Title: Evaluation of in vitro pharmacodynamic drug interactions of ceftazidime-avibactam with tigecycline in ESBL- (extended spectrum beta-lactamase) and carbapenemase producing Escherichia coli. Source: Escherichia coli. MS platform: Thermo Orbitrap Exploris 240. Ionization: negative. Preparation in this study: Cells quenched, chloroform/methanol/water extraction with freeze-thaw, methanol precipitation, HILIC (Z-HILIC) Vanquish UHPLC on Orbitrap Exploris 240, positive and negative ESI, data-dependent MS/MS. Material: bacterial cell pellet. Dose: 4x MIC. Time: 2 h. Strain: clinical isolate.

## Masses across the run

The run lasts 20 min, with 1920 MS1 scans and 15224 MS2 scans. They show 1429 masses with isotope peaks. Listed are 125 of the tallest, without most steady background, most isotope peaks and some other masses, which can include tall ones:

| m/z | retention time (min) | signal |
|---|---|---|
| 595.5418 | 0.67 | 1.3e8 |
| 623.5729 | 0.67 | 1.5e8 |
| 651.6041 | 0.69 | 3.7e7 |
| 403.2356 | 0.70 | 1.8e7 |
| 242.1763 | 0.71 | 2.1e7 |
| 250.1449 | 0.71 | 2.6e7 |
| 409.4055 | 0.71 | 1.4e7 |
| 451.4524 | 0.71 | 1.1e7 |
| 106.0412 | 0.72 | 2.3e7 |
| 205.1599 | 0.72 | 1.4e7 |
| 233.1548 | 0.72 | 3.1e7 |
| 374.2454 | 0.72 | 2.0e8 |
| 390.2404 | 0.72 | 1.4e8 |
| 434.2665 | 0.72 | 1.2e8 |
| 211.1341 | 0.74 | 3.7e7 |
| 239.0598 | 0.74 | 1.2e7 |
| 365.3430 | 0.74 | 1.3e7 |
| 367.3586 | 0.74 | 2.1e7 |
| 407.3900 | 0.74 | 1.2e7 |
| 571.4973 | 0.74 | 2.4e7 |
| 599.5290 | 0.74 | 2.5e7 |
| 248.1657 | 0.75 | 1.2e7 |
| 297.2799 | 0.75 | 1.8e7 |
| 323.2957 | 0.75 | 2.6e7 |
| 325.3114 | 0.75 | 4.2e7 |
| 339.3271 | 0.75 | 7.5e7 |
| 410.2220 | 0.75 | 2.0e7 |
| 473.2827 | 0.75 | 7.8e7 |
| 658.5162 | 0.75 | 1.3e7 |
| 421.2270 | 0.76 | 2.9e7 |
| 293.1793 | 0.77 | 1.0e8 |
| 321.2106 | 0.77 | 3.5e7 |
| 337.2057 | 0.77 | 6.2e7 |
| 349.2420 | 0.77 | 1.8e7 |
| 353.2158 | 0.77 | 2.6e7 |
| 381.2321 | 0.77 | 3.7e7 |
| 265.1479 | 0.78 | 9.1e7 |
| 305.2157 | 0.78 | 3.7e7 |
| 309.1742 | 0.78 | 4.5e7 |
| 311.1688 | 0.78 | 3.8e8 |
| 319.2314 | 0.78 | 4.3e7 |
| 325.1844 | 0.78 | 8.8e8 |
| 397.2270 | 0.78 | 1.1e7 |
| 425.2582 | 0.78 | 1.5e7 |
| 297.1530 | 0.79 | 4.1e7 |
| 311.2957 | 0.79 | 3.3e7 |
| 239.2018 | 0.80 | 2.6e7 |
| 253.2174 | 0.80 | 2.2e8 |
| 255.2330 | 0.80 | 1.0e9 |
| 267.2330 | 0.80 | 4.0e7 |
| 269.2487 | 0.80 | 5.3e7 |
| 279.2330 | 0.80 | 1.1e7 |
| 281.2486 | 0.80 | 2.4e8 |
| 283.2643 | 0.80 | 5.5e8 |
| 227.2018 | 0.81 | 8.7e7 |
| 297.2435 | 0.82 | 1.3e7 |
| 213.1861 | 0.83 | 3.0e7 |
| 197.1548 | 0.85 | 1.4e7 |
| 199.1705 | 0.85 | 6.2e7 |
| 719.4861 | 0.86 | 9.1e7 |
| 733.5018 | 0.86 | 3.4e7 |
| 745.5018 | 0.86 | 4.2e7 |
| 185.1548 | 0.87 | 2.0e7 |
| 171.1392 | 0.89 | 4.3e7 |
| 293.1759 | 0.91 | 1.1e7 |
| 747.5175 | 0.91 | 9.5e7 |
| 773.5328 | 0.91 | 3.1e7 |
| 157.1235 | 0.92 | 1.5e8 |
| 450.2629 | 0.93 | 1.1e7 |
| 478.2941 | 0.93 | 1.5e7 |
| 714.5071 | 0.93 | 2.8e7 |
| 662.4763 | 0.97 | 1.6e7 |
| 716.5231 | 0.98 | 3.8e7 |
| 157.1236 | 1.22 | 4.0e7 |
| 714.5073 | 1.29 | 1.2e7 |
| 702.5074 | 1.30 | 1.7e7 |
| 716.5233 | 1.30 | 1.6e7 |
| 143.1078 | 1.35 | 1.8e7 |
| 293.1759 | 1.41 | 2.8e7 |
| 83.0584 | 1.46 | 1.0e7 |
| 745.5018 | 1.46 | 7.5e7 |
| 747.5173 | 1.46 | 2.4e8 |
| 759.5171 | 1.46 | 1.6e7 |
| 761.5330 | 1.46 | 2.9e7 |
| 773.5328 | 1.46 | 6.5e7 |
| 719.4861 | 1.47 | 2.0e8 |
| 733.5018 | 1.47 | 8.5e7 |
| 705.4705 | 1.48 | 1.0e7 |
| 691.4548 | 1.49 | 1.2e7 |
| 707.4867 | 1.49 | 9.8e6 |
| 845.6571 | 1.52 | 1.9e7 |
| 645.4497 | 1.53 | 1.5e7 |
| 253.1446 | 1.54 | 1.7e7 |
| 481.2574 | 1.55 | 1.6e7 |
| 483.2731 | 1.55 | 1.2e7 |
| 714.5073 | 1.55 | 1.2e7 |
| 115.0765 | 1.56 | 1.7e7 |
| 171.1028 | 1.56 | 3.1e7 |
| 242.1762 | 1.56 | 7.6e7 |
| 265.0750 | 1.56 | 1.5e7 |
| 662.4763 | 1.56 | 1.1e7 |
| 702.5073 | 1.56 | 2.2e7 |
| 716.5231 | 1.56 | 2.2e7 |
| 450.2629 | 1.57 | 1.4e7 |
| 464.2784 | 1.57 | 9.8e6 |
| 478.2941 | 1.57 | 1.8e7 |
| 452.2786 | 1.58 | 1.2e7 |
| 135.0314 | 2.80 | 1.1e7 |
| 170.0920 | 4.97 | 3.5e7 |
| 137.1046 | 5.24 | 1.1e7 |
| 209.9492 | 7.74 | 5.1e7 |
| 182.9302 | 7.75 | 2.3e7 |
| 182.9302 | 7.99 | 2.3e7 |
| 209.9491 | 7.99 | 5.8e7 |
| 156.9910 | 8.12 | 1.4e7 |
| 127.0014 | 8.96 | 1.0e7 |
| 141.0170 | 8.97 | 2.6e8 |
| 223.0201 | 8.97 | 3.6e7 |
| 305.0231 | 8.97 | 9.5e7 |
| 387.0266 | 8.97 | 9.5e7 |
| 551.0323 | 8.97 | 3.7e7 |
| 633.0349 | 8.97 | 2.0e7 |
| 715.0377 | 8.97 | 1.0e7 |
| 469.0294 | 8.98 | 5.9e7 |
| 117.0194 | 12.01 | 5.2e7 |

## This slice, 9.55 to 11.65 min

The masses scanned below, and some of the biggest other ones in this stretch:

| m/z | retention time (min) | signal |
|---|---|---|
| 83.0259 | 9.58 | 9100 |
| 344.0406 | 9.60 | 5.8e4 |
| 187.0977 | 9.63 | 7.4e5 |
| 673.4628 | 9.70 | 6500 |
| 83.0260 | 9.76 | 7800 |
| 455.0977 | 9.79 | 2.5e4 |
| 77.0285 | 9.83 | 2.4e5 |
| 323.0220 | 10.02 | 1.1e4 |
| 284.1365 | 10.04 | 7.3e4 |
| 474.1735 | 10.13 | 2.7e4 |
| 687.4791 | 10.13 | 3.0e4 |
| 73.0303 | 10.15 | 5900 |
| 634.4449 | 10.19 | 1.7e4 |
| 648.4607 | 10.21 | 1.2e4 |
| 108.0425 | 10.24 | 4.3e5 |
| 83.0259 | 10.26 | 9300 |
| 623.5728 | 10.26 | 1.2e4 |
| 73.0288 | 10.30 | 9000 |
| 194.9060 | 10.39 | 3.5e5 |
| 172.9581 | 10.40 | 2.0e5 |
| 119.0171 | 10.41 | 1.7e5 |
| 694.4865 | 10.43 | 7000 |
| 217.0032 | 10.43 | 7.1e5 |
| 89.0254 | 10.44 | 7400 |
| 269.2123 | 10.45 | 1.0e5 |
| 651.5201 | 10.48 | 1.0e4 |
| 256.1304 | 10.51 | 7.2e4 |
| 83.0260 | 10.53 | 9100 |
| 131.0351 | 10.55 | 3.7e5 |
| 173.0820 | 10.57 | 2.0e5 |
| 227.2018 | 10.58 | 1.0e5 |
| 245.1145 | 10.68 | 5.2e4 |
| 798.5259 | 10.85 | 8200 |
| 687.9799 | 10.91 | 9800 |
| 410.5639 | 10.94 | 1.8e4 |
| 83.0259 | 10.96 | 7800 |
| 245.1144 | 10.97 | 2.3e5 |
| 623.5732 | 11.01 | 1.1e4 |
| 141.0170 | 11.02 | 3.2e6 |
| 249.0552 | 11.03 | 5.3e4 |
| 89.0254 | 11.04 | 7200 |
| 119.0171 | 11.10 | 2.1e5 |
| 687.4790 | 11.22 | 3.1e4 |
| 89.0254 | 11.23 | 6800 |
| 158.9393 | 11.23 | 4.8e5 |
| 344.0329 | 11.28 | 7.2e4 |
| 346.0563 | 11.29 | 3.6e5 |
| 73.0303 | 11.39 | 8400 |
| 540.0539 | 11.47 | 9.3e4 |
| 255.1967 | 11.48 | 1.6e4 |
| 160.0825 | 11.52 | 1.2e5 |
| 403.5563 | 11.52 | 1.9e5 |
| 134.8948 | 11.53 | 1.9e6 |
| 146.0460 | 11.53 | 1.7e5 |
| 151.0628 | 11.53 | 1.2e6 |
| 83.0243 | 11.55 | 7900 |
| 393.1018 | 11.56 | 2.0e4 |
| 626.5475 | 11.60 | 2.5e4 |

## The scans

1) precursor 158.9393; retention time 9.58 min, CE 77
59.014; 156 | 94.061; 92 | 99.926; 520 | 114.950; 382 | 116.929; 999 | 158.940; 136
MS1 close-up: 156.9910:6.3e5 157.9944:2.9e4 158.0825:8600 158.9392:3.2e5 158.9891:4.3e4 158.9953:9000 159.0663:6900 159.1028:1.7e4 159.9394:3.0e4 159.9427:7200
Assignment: Reads as inorganic or metal-containing ion. (p = 0.80)

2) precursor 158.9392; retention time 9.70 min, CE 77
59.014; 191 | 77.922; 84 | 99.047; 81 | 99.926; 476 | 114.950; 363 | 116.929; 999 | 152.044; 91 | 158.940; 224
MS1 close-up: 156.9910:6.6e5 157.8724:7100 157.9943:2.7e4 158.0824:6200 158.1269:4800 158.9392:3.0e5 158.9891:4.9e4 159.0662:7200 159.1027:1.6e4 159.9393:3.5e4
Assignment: Reads as inorganic or metal-containing ion. (p = 0.80)

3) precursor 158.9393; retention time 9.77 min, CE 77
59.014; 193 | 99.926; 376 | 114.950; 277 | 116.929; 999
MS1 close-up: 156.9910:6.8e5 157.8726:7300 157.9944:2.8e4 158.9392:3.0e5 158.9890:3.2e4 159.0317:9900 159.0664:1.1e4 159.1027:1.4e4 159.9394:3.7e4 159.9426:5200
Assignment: Reads as inorganic or metal-containing ion. (p = 0.80)

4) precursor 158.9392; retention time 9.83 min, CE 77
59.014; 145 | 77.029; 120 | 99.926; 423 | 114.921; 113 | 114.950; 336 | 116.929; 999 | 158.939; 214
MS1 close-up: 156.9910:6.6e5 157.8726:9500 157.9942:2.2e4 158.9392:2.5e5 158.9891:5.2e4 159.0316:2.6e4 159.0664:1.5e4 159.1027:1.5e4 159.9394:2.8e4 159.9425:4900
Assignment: Reads as inorganic or metal-containing ion. (p = 0.80)

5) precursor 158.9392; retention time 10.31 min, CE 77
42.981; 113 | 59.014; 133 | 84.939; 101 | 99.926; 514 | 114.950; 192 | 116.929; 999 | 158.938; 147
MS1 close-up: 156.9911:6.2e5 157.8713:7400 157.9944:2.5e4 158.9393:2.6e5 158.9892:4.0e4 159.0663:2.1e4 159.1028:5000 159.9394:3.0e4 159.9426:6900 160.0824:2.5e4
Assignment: Reads as inorganic or metal-containing ion. (p = 0.80)

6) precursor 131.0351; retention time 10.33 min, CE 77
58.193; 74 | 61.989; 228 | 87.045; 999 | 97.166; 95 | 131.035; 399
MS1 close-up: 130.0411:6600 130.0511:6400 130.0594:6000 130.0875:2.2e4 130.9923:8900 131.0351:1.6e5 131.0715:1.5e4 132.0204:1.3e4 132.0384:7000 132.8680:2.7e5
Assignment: The ion is C5H7O4-. (p = 1.00). Likely class: Fatty Acyls.
Peak formulas, by exact mass: m/z 131.035 C5H7O4- precursor; m/z 87.045 C4H7O2- loss of CO2

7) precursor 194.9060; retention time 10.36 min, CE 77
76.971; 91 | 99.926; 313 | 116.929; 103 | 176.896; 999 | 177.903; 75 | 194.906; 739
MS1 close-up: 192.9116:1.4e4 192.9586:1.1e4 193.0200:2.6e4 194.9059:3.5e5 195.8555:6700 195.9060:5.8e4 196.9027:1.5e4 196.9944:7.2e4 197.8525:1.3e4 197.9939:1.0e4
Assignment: Reads as inorganic or metal-containing ion. (p = 0.80)

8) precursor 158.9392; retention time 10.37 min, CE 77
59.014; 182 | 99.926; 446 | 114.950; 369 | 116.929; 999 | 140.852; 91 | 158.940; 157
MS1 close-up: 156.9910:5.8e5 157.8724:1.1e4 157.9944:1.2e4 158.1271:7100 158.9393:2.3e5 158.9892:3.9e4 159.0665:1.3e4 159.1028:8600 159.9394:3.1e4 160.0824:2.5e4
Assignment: Reads as inorganic or metal-containing ion. (p = 0.80)

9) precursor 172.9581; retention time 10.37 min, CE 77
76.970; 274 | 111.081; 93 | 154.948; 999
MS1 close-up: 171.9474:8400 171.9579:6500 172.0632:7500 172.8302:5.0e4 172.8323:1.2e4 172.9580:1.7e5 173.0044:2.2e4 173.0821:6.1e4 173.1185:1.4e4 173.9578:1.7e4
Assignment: The ion is C2H5O5S2-. A better scan would help confirm this. (p = 0.92).
Peak formulas, by exact mass: m/z 154.948 C2H3O4S2- loss of H2O; m/z 76.970 CHO2S- loss of CH4O3S

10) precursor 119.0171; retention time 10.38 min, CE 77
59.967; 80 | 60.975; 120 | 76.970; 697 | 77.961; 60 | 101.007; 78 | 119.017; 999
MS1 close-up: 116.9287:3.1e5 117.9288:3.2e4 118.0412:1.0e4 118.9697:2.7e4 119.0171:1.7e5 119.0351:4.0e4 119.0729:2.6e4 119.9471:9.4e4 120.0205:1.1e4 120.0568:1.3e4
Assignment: Ion formula probably C4H7O2S-. (p = 0.51).
Peak formulas, by exact mass: m/z 119.017 C4H7O2S- precursor; m/z 101.007 C4H5OS- loss of H2O; m/z 76.970 CHO2S- loss of C3H6; m/z 60.975 CHOS- loss of C3H6O

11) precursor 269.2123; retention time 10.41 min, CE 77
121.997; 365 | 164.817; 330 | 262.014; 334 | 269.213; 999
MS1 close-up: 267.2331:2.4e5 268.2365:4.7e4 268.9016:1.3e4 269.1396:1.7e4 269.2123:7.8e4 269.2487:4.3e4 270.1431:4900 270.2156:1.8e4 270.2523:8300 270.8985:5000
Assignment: Ion formula probably C16H29O3-. Possibly formed in the source.

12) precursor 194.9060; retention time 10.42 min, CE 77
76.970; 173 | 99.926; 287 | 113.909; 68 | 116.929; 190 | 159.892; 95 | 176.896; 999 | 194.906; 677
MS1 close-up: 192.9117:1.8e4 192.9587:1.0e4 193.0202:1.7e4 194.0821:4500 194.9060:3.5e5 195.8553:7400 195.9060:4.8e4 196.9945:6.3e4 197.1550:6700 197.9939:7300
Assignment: Reads as inorganic or metal-containing ion. (p = 0.80)

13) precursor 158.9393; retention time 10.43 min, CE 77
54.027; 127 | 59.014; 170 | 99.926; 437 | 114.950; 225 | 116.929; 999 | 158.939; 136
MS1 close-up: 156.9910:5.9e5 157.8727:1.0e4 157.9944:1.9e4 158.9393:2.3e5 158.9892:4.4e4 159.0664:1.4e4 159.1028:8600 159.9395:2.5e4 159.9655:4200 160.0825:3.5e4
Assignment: Reads as inorganic or metal-containing ion. (p = 0.80)

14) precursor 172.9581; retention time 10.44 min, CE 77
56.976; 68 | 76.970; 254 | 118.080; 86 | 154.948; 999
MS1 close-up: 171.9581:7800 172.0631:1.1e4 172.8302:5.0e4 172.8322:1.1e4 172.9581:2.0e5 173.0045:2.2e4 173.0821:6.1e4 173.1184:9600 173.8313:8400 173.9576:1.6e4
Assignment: The ion is C2H5O5S2-. A better scan would help confirm this. (p = 0.92).
Peak formulas, by exact mass: m/z 154.948 C2H3O4S2- loss of H2O; m/z 76.970 CHO2S- loss of CH4O3S

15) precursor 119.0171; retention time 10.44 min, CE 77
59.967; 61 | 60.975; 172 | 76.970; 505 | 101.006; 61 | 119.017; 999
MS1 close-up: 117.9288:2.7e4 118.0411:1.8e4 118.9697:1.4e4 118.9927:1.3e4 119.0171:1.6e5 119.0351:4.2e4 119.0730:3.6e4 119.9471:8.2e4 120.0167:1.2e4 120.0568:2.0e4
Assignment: Ion formula probably C4H7O2S-. (p = 0.51). Likely class: Sulfonyls.
Peak formulas, by exact mass: m/z 119.017 C4H7O2S- precursor; m/z 101.006 C4H5OS- loss of H2O; m/z 76.970 CHO2S- loss of C3H6; m/z 60.975 CHOS- loss of C3H6O

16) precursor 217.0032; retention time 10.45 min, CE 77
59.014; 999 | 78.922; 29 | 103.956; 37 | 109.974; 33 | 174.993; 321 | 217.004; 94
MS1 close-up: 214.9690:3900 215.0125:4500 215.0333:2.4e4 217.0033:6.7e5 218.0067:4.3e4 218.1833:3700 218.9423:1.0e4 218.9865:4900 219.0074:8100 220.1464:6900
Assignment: Precursor loses C2H2O to 174.993. Ranked ion formulas (unconfirmed): C4H11O6P2- 0.43; C5H5N4O4S- 0.11.

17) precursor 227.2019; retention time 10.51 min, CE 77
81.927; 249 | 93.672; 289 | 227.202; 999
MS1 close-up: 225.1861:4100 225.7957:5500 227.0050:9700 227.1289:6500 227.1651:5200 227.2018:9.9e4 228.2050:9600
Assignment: Ion formula probably C14H27O2-. A better scan would help confirm this.

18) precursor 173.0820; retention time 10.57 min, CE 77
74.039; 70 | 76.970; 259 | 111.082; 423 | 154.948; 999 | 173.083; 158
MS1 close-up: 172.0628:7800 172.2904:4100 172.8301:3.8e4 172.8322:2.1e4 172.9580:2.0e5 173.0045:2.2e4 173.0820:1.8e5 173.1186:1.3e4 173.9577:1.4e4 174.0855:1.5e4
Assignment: Likely formula C8H14O4 ([M-H]-, ion C8H13O4-). Some main peaks are unassigned, so the spectrum may be mixed. The spectrum may be mixed.

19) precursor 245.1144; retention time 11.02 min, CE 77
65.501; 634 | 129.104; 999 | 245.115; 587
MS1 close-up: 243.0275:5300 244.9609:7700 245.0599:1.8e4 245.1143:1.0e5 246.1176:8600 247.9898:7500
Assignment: Likely formula C10H18N2O5 ([M-H]-, ion C10H17N2O5-). (p = 0.93). Likely class: Carboxylic acids and derivatives. A better scan would help confirm this.
Peak formulas, by exact mass: m/z 245.115 C10H17N2O5- precursor; m/z 129.104 C6H13N2O- loss of C4H4O4
Candidates for C10H18N2O5 [M-H]-, with the chance of each: 0.10 Val-Glu, CC(C)C(N)C(=O)NC(CCC(=O)O)C(=O)O; 0.90 none of these

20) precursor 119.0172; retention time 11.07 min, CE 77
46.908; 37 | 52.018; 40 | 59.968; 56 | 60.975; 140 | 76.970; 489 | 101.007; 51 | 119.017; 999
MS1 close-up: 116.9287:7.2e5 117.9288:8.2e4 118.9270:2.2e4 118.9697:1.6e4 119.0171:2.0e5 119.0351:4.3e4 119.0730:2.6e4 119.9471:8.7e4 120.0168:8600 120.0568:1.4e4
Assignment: Ion formula probably C4H7O2S-. (p = 0.51). Likely class: Sulfonyls.
Peak formulas, by exact mass: m/z 119.017 C4H7O2S- precursor; m/z 101.007 C4H5OS- loss of H2O; m/z 76.970 CHO2S- loss of C3H6; m/z 60.975 CHOS- loss of C3H6O

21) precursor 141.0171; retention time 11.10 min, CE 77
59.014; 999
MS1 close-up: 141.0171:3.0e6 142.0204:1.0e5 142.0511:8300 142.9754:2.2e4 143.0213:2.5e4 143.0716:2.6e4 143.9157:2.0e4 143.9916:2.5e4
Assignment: Ion formula probably C4H6NaO4-. Another ion of the same compound would help confirm this. (p = 0.52).
Peak formulas, by exact mass: m/z 59.014 C2H3O2- loss of C2H3NaO2

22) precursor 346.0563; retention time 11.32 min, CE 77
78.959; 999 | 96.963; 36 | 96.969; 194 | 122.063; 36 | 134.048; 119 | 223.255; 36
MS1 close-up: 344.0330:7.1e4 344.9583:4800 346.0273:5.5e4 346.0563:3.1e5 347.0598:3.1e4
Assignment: Likely adenosine 5'-monophosphate, Nc1ncnc2c1ncn2C1OC(COP(=O)(O)O)C(O)C1O (C10H14N5O7P, [M-H]-). (p = 0.85).
Peak formulas, by exact mass: m/z 134.048 C5H4N5- deprotonated adenine; m/z 96.969 H2O4P- dihydrogen phosphate; m/z 78.959 O3P- metaphosphate
Candidates for C10H14N5O7P [M-H]-, with the chance of each: 0.85 adenosine 5'-monophosphate, Nc1ncnc2c1ncn2C1OC(COP(=O)(O)O)C(O)C1O; 0.15 none of these

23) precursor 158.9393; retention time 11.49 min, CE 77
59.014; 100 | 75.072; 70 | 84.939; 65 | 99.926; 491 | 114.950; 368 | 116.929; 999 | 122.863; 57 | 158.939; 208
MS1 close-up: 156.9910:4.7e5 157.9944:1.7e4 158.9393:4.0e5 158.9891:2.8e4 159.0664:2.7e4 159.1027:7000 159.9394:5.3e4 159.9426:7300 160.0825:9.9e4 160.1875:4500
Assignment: Reads as inorganic or metal-containing ion. (p = 0.80)

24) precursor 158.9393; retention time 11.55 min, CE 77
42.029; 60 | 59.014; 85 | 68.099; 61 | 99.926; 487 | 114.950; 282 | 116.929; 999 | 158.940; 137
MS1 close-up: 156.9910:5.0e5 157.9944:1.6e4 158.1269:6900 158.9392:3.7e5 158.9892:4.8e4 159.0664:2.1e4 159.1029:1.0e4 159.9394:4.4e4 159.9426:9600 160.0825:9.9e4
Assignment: Reads as inorganic or metal-containing ion. (p = 0.80)

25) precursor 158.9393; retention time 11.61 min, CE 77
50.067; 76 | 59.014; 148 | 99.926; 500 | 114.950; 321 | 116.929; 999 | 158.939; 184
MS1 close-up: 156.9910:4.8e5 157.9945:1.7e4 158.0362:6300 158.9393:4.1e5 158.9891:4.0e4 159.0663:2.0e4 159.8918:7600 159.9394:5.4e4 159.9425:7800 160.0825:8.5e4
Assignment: Reads as inorganic or metal-containing ion. (p = 0.80)

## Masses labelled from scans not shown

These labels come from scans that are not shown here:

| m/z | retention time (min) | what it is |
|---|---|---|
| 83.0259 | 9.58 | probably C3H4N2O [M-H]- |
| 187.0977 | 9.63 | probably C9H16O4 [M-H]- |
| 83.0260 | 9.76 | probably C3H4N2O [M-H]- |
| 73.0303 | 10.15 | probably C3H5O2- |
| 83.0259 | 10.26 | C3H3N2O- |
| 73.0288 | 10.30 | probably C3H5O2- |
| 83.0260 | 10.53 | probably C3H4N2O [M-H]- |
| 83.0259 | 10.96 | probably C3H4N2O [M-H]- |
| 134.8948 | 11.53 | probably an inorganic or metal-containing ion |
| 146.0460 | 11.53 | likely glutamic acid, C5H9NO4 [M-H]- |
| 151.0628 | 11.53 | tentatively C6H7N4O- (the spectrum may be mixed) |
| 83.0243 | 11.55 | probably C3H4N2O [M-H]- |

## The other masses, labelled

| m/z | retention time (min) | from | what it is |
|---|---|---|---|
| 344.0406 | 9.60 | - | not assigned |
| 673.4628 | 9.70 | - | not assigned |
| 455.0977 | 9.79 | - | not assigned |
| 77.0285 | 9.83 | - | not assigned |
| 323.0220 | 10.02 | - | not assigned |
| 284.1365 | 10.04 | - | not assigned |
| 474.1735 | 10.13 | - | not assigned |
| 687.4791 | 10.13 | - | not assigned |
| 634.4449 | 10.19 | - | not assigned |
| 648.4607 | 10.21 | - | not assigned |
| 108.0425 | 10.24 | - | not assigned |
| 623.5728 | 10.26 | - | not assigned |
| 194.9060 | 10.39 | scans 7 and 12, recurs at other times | probably an inorganic or metal-containing ion (perhaps background, or a peak's tail) |
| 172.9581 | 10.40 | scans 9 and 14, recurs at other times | probably C2H5O5S2- (perhaps background, or a peak's tail) |
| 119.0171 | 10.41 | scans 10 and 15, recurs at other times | tentatively C4H7O2S- (perhaps background, or a peak's tail) |
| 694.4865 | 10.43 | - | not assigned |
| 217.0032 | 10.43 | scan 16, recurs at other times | not assigned (perhaps background, or a peak's tail) |
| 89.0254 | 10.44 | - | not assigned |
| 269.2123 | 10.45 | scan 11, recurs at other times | tentatively C16H29O3- (perhaps background, or a peak's tail) |
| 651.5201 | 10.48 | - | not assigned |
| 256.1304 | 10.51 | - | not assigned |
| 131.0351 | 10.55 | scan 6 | C5H7O4- |
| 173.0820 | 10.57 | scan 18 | probably C8H14O4 [M-H]- (the spectrum may be mixed) |
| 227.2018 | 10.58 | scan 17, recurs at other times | tentatively C14H27O2- (perhaps background, or a peak's tail) |
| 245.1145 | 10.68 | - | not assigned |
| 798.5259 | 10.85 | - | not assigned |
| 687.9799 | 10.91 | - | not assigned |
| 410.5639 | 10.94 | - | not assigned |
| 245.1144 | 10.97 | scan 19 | probably C10H18N2O5 [M-H]- |
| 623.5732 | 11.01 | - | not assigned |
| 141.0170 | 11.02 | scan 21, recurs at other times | tentatively C4H6NaO4- (perhaps background, or a peak's tail) |
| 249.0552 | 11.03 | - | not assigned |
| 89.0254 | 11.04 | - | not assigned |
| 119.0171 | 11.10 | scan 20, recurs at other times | tentatively C4H7O2S- (perhaps background, or a peak's tail) |
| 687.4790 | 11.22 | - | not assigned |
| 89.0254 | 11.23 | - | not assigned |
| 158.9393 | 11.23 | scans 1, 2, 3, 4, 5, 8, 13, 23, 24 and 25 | probably an inorganic or metal-containing ion |
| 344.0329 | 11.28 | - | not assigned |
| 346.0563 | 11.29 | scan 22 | likely adenosine 5'-monophosphate, C10H14N5O7P [M-H]- |
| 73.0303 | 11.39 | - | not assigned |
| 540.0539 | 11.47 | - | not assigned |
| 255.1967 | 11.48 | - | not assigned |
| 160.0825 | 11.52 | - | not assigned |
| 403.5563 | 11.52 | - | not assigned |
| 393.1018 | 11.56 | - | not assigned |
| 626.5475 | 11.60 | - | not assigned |